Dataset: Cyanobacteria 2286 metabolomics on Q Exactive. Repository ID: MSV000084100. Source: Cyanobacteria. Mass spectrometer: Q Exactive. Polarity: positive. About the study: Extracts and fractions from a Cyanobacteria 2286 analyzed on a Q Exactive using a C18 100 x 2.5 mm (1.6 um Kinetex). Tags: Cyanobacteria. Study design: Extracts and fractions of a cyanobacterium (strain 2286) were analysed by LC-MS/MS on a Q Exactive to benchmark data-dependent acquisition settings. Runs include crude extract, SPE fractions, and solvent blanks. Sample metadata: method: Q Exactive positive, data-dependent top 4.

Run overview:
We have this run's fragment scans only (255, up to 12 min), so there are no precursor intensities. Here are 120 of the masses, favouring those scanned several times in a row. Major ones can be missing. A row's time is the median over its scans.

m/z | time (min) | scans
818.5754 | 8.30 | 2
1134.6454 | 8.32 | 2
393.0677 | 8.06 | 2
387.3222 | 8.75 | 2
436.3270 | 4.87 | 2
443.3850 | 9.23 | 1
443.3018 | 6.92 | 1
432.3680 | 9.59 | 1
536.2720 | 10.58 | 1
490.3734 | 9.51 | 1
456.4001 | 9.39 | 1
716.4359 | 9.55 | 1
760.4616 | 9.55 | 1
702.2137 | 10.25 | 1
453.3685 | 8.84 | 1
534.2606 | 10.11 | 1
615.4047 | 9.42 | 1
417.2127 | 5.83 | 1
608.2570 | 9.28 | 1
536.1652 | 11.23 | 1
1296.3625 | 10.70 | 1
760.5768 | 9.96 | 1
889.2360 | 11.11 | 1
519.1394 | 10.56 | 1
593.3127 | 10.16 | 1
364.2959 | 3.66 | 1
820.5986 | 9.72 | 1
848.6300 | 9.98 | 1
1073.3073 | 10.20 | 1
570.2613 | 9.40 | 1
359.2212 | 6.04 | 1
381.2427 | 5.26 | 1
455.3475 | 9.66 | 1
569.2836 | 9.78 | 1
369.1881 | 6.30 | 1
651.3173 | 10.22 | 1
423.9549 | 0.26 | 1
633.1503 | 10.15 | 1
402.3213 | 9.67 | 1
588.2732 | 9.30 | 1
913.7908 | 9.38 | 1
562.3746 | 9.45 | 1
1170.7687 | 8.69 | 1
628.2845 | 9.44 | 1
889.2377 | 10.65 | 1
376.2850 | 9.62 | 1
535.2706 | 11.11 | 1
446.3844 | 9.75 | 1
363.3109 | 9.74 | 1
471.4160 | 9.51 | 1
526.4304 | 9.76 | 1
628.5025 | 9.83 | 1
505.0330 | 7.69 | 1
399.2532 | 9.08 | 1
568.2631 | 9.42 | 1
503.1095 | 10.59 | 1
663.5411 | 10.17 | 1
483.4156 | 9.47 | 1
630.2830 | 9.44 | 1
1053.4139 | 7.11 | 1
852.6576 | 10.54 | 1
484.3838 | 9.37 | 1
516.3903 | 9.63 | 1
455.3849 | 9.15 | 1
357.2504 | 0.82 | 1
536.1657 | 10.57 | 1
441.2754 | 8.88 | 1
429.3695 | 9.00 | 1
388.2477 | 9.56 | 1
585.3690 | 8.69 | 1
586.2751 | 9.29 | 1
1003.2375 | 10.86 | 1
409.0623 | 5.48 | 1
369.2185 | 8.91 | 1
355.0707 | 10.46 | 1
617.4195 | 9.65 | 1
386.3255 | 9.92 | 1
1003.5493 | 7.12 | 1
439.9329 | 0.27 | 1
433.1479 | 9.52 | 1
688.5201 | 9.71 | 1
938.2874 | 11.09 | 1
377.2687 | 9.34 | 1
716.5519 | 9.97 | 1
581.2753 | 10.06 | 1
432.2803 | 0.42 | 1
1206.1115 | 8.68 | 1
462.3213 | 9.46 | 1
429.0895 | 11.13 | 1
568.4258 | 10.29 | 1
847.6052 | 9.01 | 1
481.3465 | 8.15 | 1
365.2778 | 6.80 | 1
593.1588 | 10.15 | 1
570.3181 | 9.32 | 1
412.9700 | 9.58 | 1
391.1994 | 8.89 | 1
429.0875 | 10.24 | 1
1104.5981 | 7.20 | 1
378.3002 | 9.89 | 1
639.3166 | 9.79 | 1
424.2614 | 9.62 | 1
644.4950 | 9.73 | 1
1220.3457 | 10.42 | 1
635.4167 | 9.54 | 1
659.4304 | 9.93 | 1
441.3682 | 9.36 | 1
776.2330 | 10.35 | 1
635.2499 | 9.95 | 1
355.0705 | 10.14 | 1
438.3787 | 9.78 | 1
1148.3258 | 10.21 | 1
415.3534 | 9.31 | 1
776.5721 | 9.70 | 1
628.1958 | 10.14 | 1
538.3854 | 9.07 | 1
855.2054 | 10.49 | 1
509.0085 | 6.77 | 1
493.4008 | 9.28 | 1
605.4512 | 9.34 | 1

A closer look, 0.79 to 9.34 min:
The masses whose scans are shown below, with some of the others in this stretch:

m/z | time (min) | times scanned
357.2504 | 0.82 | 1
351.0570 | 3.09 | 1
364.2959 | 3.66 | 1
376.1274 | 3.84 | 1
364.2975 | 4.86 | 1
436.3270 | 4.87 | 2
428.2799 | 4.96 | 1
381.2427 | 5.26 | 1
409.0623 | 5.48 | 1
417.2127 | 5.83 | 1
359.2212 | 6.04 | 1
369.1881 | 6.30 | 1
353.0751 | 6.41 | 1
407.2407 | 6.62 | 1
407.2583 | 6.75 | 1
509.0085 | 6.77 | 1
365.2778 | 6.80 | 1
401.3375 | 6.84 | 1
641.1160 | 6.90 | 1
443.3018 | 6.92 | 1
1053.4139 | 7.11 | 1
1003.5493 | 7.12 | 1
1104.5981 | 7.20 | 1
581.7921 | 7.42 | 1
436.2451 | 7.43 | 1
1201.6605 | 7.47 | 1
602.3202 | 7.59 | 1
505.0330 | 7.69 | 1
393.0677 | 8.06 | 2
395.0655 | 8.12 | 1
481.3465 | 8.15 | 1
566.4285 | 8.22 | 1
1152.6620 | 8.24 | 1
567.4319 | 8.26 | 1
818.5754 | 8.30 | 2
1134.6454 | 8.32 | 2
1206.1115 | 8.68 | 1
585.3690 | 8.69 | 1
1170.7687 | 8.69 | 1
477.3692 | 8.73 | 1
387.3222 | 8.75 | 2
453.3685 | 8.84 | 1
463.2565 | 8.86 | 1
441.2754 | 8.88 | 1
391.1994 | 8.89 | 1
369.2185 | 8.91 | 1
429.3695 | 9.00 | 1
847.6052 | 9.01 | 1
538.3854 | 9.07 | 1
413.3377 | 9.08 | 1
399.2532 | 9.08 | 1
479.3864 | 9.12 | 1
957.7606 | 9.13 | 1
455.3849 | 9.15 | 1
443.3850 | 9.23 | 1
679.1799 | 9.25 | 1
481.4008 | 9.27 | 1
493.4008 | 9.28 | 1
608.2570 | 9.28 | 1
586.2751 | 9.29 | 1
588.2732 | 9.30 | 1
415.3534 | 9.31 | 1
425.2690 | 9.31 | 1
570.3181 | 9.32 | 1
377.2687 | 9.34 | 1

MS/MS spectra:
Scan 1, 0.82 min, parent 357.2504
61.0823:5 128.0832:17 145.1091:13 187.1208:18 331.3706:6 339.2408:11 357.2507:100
Best ion formula, uncertain: C17H33N4O4+. Estimated probability 0.89.
Peaks: 145.1091 C5H13N4O+ | 339.2408 C17H31N4O3+ loss of H2O | 357.2507 C17H33N4O4+ precursor

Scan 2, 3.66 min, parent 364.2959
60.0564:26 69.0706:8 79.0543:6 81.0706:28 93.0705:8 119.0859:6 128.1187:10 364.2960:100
Likely formula C21H37N3O2 ([M+H]+, ion C21H38N3O2+). Estimated probability 0.70.
Peaks: 69.0706 C5H9+ | 79.0543 C6H7+ | 81.0706 C6H9+ | 93.0705 C7H9+ | 119.0859 C9H11+ | 128.1187 C6H14N3+ | 364.2960 C21H38N3O2+ precursor

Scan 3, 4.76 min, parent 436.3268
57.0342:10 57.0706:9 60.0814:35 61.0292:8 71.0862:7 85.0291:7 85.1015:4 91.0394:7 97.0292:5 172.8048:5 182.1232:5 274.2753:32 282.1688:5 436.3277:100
Best ion formula, uncertain: C22H46NO7+. Estimated probability 0.83.
Peaks: 57.0342 C3H5O+ | 57.0706 C4H9+ | 60.0814 C3H10N+ | 61.0292 C2H5O2+ | 71.0862 C5H11+ | 85.0291 C4H5O2+ | 85.1015 C6H13+ | 91.0394 C3H7O3+ | 97.0292 C5H5O2+ | 274.2753 C16H36NO2+ | 436.3277 C22H46NO7+ precursor

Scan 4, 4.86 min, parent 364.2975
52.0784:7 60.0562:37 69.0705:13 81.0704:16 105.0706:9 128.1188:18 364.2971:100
Likely formula C21H37N3O2 ([M+H]+, ion C21H38N3O2+). Estimated probability 0.70. Likely class: Prenol lipids.
Peaks: 69.0705 C5H9+ | 81.0704 C6H9+ | 105.0706 C8H9+ | 128.1188 C6H14N3+ | 364.2971 C21H38N3O2+ precursor

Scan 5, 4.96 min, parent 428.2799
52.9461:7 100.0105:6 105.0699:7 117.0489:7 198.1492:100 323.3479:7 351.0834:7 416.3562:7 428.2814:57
Fragments with one fitting formula: 105.0699 C8H9+. Candidate ion formulas, none certain: C26H38NO4+ 0.27. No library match.

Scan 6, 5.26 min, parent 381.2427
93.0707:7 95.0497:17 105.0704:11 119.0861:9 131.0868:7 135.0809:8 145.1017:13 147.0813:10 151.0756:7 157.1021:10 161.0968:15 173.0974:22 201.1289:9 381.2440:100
Best ion formula, uncertain: C25H33O3+. Estimated probability 0.85.
Peaks: 93.0707 C7H9+ | 95.0497 C6H7O+ | 105.0704 C8H9+ | 119.0861 C9H11+ | 131.0868 C10H11+ | 135.0809 C9H11O+ | 145.1017 C11H13+ | 147.0813 C10H11O+ | 151.0756 C9H11O2+ | 157.1021 C12H13+ | 161.0968 C11H13O+ | 173.0974 C12H13O+ | 201.1289 C14H17O+ | 381.2440 C25H33O3+ precursor
Candidates for C25H32O3 [M+H]+, with the chance of each: CC12CCC3C4=C(CC(=O)CC4)CC(C4CC4)C3C1C1CC1C21CCC(=O)O1 0.14 | C=CCC1(C(O)C=C)CC2C3C=CC4=CC(=O)CCC4(C)C3CCC2(C)C1=O 0.05 | CC=CC=CC=CC1(C)CCCC(O)=C1C=CC(C)=CC=CC(C)=CC(=O)O 0.04 | none of these 0.77

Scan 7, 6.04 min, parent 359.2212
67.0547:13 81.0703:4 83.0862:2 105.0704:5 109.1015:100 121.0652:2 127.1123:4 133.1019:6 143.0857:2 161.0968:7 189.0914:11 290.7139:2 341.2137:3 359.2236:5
The ion is C22H31O4+. Estimated probability 1.00.
Peaks: 67.0547 C5H7+ | 105.0704 C8H9+ | 109.1015 C8H13+ | 133.1019 C10H13+ | 161.0968 C11H13O+ | 189.0914 C12H13O2+ | 359.2236 C22H31O4+ precursor

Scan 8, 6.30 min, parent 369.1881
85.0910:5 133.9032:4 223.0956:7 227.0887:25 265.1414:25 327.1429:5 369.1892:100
Likely formula C17H30O7 ([M+Na]+, ion C17H30NaO7+). Estimated probability 0.94.
Peaks: 223.0956 C10H16NaO4+ | 227.0887 C9H16NaO5+ | 265.1414 C13H22NaO4+ | 327.1429 C14H24NaO7+ loss of C3H6 | 369.1892 C17H30NaO7+ precursor

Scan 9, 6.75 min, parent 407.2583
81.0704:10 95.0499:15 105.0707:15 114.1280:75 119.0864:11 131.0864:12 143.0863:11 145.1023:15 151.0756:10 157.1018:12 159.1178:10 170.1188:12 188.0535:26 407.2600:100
Fragments with one fitting formula: 170.1188 C9H16NO2+, 159.1178 C12H15+, 157.1018 C12H13+, 145.1023 C11H13+, 143.0863 C11H11+, 131.0864 C10H11+, 119.0864 C9H11+, 114.1280 C7H16N+, 105.0707 C8H9+, 95.0499 C6H7O+, 81.0704 C6H9+. Candidate ion formulas, none certain: C19H39N2O5S+ 0.08. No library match.

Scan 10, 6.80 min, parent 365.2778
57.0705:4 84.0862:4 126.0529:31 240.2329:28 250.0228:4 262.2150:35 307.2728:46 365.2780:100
Lauramidopropyl betaine, CCCCCCCCCCCC(=O)NCCC[N+](C)(C)CC(=O)[O-] or a close isomer (C19H38N2O3, [M+Na]+). Estimated probability 0.94. Likely class: Carboxylic acids and derivatives.
Peaks: 57.0705 C4H9+ | 126.0529 C4H9NNaO2+ | 240.2329 C15H30NO+ | 262.2150 C15H29NNaO+ | 307.2728 C17H36N2NaO+ loss of C2H2O2 | 365.2780 C19H38N2NaO3+ precursor

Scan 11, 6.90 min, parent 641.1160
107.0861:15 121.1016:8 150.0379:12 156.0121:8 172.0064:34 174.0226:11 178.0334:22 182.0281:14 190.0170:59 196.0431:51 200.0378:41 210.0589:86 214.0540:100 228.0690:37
Fragments with one fitting formula: 121.1016 C9H13+, 107.0861 C8H11+. No confident formula. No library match.

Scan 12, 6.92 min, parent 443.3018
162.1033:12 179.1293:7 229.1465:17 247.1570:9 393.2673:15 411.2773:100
Best ion formula, uncertain: C25H39N4O3+. Estimated probability 0.73.
Peaks: 162.1033 C9H12N3+ | 179.1293 C9H15N4+ | 393.2673 C24H33N4O+ | 411.2773 C24H35N4O2+ loss of CH4O
Candidates for C25H38N4O3 [M+H]+, with the chance of each: CNC(C)C(=O)NC(C(=O)N1CCCC1C(=O)NC1CCCc2ccccc21)C(C)(C)C 0.12 | COC(C)(C)C(=O)N1CCC(c2nc(C)c3c(n2)N(CC2CCCCC2)C(=O)CC3)CC1 0.03 | none of these 0.85

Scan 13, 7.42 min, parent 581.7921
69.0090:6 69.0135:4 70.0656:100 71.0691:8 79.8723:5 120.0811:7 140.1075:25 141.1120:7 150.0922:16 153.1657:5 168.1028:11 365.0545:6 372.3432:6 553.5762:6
Fragments with one fitting formula: 150.0922 C9H12NO+, 140.1075 C8H14NO+, 120.0811 C8H10N+, 70.0656 C4H8N+, 69.0090 C2HN2O+. No confident formula. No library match.

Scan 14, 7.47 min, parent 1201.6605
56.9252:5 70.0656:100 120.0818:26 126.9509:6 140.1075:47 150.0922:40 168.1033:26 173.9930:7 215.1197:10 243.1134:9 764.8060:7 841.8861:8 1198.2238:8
Fragments with one fitting formula: 168.1033 C9H14NO2+, 150.0922 C9H12NO+, 140.1075 C8H14NO+, 120.0818 C8H10N+, 70.0656 C4H8N+. No confident formula. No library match.

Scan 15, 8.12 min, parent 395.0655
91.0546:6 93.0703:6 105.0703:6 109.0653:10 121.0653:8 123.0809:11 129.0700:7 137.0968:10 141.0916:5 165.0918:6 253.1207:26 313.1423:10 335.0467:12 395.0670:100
Fragments with one fitting formula: 141.0916 C8H13O2+, 137.0968 C9H13O+, 129.0700 C10H9+, 123.0809 C8H11O+, 121.0653 C8H9O+, 109.0653 C7H9O+, 105.0703 C8H9+, 93.0703 C7H9+, 91.0546 C7H7+. No confident formula. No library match.

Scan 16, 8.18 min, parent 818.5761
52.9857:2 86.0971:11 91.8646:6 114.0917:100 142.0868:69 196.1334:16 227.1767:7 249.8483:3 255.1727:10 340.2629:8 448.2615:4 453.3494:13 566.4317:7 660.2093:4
Fragments with one fitting formula: 142.0868 C7H12NO2+, 86.0971 C5H12N+. No confident formula. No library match.

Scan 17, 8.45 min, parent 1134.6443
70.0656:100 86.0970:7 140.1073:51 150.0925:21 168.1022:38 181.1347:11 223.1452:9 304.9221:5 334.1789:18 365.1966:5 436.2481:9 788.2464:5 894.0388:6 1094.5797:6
Fragments with one fitting formula: 150.0925 C9H12NO+, 86.0970 C5H12N+, 70.0656 C4H8N+. No confident formula. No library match.

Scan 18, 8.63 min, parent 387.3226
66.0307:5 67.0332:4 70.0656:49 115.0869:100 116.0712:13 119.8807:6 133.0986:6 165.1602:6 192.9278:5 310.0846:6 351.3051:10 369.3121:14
[M+H]+ of C21H42N2O4. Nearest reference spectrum 3-hydroxyhexadecanoyl ornithine, CCCCCCCCCCCCCC(O)CC(=O)NC(CCCN)C(=O)O; the fit is partial, so an isomer is as likely. Chain isomers are possible.
Peaks: 70.0656 C4H8N+ | 115.0869 C5H11N2O+ | 116.0712 C5H10NO2+ | 369.3121 C21H41N2O3+ loss of H2O

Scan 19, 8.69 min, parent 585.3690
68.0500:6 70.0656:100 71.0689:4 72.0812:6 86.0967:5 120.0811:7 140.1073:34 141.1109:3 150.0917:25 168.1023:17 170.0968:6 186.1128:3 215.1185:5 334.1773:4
Fragments with one fitting formula: 170.0968 C12H12N+, 120.0811 C8H10N+, 72.0812 C4H10N+, 70.0656 C4H8N+, 68.0500 C4H6N+. Candidate ion formulas, none certain: C30H54N2O7P+ 0.11; C37H49N2O4+ 0.09. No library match.

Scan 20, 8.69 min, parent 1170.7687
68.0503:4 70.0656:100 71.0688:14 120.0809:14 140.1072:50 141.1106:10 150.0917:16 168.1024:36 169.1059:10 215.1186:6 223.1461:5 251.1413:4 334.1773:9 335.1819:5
Fragments with one fitting formula: 120.0809 C8H10N+, 70.0656 C4H8N+. No confident formula. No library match.

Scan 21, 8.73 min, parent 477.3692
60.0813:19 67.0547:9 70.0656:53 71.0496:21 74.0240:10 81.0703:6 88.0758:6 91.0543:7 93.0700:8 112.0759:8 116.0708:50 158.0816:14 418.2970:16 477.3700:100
The ion is C28H49N2O4+. Estimated probability 0.99.
Peaks: 60.0813 C3H10N+ | 67.0547 C5H7+ | 70.0656 C4H8N+ | 71.0496 C4H7O+ | 74.0240 C2H4NO2+ | 81.0703 C6H9+ | 88.0758 C4H10NO+ | 91.0543 C7H7+ | 93.0700 C7H9+ | 112.0759 C6H10NO+ | 116.0708 C5H10NO2+ | 158.0816 C7H12NO3+ | 418.2970 C25H40NO4+ loss of C3H9N | 477.3700 C28H49N2O4+ precursor

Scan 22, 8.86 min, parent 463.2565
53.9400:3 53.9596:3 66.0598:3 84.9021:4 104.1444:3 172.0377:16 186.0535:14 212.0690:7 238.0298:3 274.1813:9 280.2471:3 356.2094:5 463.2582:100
Best ion formula, uncertain: C26H36N2NaO4+. Estimated probability 0.78.
Peaks: 172.0377 C8H7NNaO2+ | 186.0535 C9H9NNaO2+ | 212.0690 C11H11NNaO2+ | 274.1813 C17H24NO2+ | 463.2582 C26H36N2NaO4+ precursor

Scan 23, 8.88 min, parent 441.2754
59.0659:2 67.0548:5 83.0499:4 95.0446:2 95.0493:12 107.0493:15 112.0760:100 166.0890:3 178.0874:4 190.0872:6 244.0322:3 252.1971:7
Best ion formula, uncertain: C26H37N2O4+. Estimated probability 0.77.
Peaks: 67.0548 C5H7+ | 83.0499 C5H7O+ | 95.0493 C6H7O+ | 107.0493 C7H7O+ | 112.0760 C6H10NO+ | 190.0872 C11H12NO2+ | 252.1971 C15H26NO2+

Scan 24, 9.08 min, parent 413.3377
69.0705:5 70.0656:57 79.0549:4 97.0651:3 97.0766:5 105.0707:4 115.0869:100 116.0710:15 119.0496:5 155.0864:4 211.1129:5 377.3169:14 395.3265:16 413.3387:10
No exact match. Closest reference: FA 16:1 amide of ornithine ([M+H]+ 369.3112), shifted by +44.0262 (+C2H4O). Ion C23H45N2O4+, neutral C23H44N2O4. The scaffold is a hypothesis.
Peaks: 69.0705 C5H9+ | 70.0656 C4H8N+ | 79.0549 C6H7+ | 97.0766 C5H9N2+ | 105.0707 C8H9+ | 115.0869 C5H11N2O+ | 116.0710 C5H10NO2+ | 377.3169 C23H41N2O2+ loss of 2 H2O | 395.3265 C23H43N2O3+ loss of H2O | 413.3387 C23H45N2O4+ precursor

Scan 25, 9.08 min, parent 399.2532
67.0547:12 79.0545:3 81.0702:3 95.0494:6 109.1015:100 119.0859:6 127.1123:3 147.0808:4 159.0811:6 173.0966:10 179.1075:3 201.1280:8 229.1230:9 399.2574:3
The ion is C25H35O4+. Estimated probability 0.97.
Peaks: 67.0547 C5H7+ | 95.0494 C6H7O+ | 109.1015 C8H13+ | 119.0859 C9H11+ | 159.0811 C11H11O+ | 173.0966 C12H13O+ | 201.1280 C14H17O+ | 229.1230 C15H17O2+ | 399.2574 C25H35O4+ precursor

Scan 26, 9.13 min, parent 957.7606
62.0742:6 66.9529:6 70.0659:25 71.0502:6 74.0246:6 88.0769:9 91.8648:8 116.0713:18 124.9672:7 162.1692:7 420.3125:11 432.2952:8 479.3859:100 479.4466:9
Possibly a dimer of the ion at 479.3859. Fragments with one fitting formula: 116.0713 C5H10NO2+, 74.0246 C2H4NO2+, 71.0502 C4H7O+, 70.0659 C4H8N+. No confident formula. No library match.

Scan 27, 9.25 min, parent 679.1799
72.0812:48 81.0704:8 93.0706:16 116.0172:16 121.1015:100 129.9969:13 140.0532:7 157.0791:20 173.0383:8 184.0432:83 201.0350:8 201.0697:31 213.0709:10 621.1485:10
Best ion formula, uncertain: C28H41Cl2N4O7S2+. Estimated probability 0.67.
Peaks: 72.0812 C4H10N+ | 81.0704 C6H9+ | 93.0706 C7H9+ | 116.0172 C4H6NOS+ | 121.1015 C9H13+ | 129.9969 C4H4NO2S+ | 140.0532 C7H10NS+ | 184.0432 C8H10NO2S+
Candidates for C28H40Cl2N4O7S2 [M+H]+, with the chance of each: CC(C)C1NC(=O)CNC(=O)C2CSC(=N2)C(C(C)(C)O)OC(=O)C(C)(C)C(CCCC(C)(Cl)Cl)OC(=O)c2csc1n2 0.10 | none of these 0.90

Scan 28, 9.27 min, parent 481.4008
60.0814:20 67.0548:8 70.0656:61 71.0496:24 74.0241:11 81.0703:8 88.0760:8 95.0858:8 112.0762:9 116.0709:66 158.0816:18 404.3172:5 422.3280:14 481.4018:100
The ion is C28H53N2O4+. Estimated probability 0.95.
Peaks: 60.0814 C3H10N+ | 67.0548 C5H7+ | 70.0656 C4H8N+ | 71.0496 C4H7O+ | 74.0241 C2H4NO2+ | 81.0703 C6H9+ | 88.0760 C4H10NO+ | 95.0858 C7H11+ | 112.0762 C6H10NO+ | 116.0709 C5H10NO2+ | 158.0816 C7H12NO3+ | 404.3172 C25H42NO3+ | 422.3280 C25H44NO4+ loss of C3H9N | 481.4018 C28H53N2O4+ precursor

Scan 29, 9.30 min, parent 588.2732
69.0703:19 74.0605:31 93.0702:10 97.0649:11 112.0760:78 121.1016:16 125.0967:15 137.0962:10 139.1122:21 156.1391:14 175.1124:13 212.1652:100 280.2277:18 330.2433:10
Fragments with one fitting formula: 156.1391 C9H18NO+, 139.1122 C9H15O+, 125.0967 C8H13O+, 121.1016 C9H13+, 93.0702 C7H9+, 74.0605 C3H8NO+, 69.0703 C5H9+. Candidate ion formulas, none certain: C31H43NO8P+ 0.13. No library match.

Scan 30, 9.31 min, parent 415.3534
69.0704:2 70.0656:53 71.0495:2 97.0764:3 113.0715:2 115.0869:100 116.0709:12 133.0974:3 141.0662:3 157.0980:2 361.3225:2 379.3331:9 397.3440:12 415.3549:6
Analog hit: 3-hydroxyhexadecanoyl ornithine | CCCCCCCCCCCCCC(O)CC(=O)NC(CCCN)C(=O)O | [M+H]+ | delta +28.0313 | +C2H4. So [M+H]+ of C23H46N2O4. The scaffold is a hypothesis.
Peaks: 69.0704 C5H9+ | 70.0656 C4H8N+ | 113.0715 C5H9N2O+ | 115.0869 C5H11N2O+ | 116.0709 C5H10NO2+ | 133.0974 C5H13N2O2+ | 379.3331 C23H43N2O2+ loss of 2 H2O | 397.3440 C23H45N2O3+ loss of H2O | 415.3549 C23H47N2O4+ precursor

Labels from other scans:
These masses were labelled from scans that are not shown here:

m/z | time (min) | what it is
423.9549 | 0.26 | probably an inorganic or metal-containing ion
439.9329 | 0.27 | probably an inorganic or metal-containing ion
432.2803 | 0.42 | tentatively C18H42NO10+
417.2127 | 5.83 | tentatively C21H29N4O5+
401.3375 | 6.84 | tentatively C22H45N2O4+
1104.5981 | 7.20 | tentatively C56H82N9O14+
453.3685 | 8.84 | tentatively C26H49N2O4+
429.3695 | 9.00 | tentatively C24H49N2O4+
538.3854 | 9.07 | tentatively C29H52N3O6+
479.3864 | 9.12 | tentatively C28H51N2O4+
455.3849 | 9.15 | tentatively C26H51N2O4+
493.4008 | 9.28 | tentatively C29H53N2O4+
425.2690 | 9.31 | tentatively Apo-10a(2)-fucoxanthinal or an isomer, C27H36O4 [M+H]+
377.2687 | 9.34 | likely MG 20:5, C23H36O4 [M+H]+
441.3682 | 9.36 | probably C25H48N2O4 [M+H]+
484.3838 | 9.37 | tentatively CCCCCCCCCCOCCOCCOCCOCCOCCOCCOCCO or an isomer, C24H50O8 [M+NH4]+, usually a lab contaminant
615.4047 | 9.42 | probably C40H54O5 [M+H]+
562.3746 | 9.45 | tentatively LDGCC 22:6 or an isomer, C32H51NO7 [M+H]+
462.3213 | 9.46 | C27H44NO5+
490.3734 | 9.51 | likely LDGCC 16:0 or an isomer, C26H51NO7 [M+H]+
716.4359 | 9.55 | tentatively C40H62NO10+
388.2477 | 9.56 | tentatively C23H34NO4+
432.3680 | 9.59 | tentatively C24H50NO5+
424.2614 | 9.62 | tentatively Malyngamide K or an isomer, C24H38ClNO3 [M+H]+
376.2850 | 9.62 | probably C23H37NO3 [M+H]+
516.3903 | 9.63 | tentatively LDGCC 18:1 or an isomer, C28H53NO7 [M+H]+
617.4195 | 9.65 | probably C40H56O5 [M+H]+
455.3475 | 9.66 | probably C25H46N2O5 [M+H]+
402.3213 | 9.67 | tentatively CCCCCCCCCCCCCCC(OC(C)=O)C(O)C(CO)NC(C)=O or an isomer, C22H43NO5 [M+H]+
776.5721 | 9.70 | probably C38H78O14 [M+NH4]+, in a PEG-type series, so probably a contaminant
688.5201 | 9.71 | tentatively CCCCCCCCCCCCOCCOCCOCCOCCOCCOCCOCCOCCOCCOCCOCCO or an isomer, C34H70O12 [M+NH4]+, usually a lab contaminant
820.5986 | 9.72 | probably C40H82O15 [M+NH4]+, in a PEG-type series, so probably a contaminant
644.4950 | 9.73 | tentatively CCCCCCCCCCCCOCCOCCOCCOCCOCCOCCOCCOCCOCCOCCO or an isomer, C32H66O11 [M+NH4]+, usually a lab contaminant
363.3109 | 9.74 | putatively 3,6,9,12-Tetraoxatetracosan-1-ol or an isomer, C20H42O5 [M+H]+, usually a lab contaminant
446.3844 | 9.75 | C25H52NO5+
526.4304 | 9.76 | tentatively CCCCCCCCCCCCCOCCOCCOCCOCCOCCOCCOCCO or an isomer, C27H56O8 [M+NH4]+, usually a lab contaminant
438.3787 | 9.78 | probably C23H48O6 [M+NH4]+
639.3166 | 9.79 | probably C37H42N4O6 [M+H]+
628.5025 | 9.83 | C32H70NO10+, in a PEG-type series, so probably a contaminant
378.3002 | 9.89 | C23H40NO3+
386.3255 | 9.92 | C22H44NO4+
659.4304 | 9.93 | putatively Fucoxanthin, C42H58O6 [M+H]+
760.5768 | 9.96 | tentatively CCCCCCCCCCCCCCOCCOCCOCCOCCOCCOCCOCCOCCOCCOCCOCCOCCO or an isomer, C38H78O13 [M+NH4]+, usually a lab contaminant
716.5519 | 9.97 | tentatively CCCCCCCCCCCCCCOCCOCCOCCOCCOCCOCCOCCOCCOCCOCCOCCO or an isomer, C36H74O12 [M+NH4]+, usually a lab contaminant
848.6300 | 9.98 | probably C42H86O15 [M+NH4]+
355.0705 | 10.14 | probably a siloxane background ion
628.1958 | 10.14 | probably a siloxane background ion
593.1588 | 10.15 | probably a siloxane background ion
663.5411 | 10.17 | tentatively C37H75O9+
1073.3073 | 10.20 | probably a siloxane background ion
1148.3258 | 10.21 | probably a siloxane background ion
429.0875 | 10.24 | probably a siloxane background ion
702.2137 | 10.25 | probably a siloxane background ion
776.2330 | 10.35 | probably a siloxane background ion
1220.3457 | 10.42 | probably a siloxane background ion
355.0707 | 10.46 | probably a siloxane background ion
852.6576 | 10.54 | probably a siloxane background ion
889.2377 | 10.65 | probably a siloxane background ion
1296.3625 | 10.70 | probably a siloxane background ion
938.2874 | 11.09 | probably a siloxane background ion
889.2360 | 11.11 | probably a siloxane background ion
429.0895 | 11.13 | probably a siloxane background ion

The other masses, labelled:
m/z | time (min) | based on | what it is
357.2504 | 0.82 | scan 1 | tentatively C17H33N4O4+
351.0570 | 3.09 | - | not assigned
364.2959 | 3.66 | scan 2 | probably C21H37N3O2 [M+H]+
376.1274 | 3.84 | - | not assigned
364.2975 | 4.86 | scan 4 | probably C21H37N3O2 [M+H]+
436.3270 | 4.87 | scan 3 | tentatively C22H46NO7+
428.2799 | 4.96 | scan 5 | not assigned
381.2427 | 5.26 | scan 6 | tentatively C25H33O3+
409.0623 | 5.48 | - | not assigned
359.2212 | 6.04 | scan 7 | C22H31O4+
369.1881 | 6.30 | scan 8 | probably C17H30O7 [M+Na]+
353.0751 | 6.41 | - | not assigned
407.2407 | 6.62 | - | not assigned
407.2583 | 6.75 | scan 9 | not assigned
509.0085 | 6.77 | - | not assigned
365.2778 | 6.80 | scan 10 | Lauramidopropyl betaine or an isomer, C19H38N2O3 [M+Na]+, usually a lab contaminant
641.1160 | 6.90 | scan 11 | not assigned
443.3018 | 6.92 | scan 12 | tentatively C25H39N4O3+
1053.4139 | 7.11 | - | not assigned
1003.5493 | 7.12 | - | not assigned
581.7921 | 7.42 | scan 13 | not assigned
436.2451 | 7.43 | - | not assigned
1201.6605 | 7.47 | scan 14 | not assigned
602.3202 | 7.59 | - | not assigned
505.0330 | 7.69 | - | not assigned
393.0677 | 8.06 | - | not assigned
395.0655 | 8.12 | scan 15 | not assigned
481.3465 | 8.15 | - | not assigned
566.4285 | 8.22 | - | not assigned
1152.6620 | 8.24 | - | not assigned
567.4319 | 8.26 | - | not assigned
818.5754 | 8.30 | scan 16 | not assigned
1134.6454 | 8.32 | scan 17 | not assigned
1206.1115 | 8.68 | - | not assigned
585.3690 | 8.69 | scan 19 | not assigned
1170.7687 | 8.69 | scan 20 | not assigned
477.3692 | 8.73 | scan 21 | C28H49N2O4+
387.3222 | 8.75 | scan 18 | tentatively 3-hydroxyhexadecanoyl ornithine or an isomer, C21H42N2O4 [M+H]+
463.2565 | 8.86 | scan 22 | tentatively C26H36N2NaO4+
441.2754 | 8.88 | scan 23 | tentatively C26H37N2O4+
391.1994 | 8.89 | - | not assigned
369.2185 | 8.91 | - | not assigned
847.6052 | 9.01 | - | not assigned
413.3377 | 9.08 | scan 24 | probably C23H44N2O4 [M+H]+
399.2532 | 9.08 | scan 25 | C25H35O4+
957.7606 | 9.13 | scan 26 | not assigned
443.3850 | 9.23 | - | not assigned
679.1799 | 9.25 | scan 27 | tentatively C28H41Cl2N4O7S2+
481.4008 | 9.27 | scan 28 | C28H53N2O4+
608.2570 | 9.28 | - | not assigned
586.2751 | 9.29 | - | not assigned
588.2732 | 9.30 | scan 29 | not assigned
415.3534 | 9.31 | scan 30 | probably C23H46N2O4 [M+H]+
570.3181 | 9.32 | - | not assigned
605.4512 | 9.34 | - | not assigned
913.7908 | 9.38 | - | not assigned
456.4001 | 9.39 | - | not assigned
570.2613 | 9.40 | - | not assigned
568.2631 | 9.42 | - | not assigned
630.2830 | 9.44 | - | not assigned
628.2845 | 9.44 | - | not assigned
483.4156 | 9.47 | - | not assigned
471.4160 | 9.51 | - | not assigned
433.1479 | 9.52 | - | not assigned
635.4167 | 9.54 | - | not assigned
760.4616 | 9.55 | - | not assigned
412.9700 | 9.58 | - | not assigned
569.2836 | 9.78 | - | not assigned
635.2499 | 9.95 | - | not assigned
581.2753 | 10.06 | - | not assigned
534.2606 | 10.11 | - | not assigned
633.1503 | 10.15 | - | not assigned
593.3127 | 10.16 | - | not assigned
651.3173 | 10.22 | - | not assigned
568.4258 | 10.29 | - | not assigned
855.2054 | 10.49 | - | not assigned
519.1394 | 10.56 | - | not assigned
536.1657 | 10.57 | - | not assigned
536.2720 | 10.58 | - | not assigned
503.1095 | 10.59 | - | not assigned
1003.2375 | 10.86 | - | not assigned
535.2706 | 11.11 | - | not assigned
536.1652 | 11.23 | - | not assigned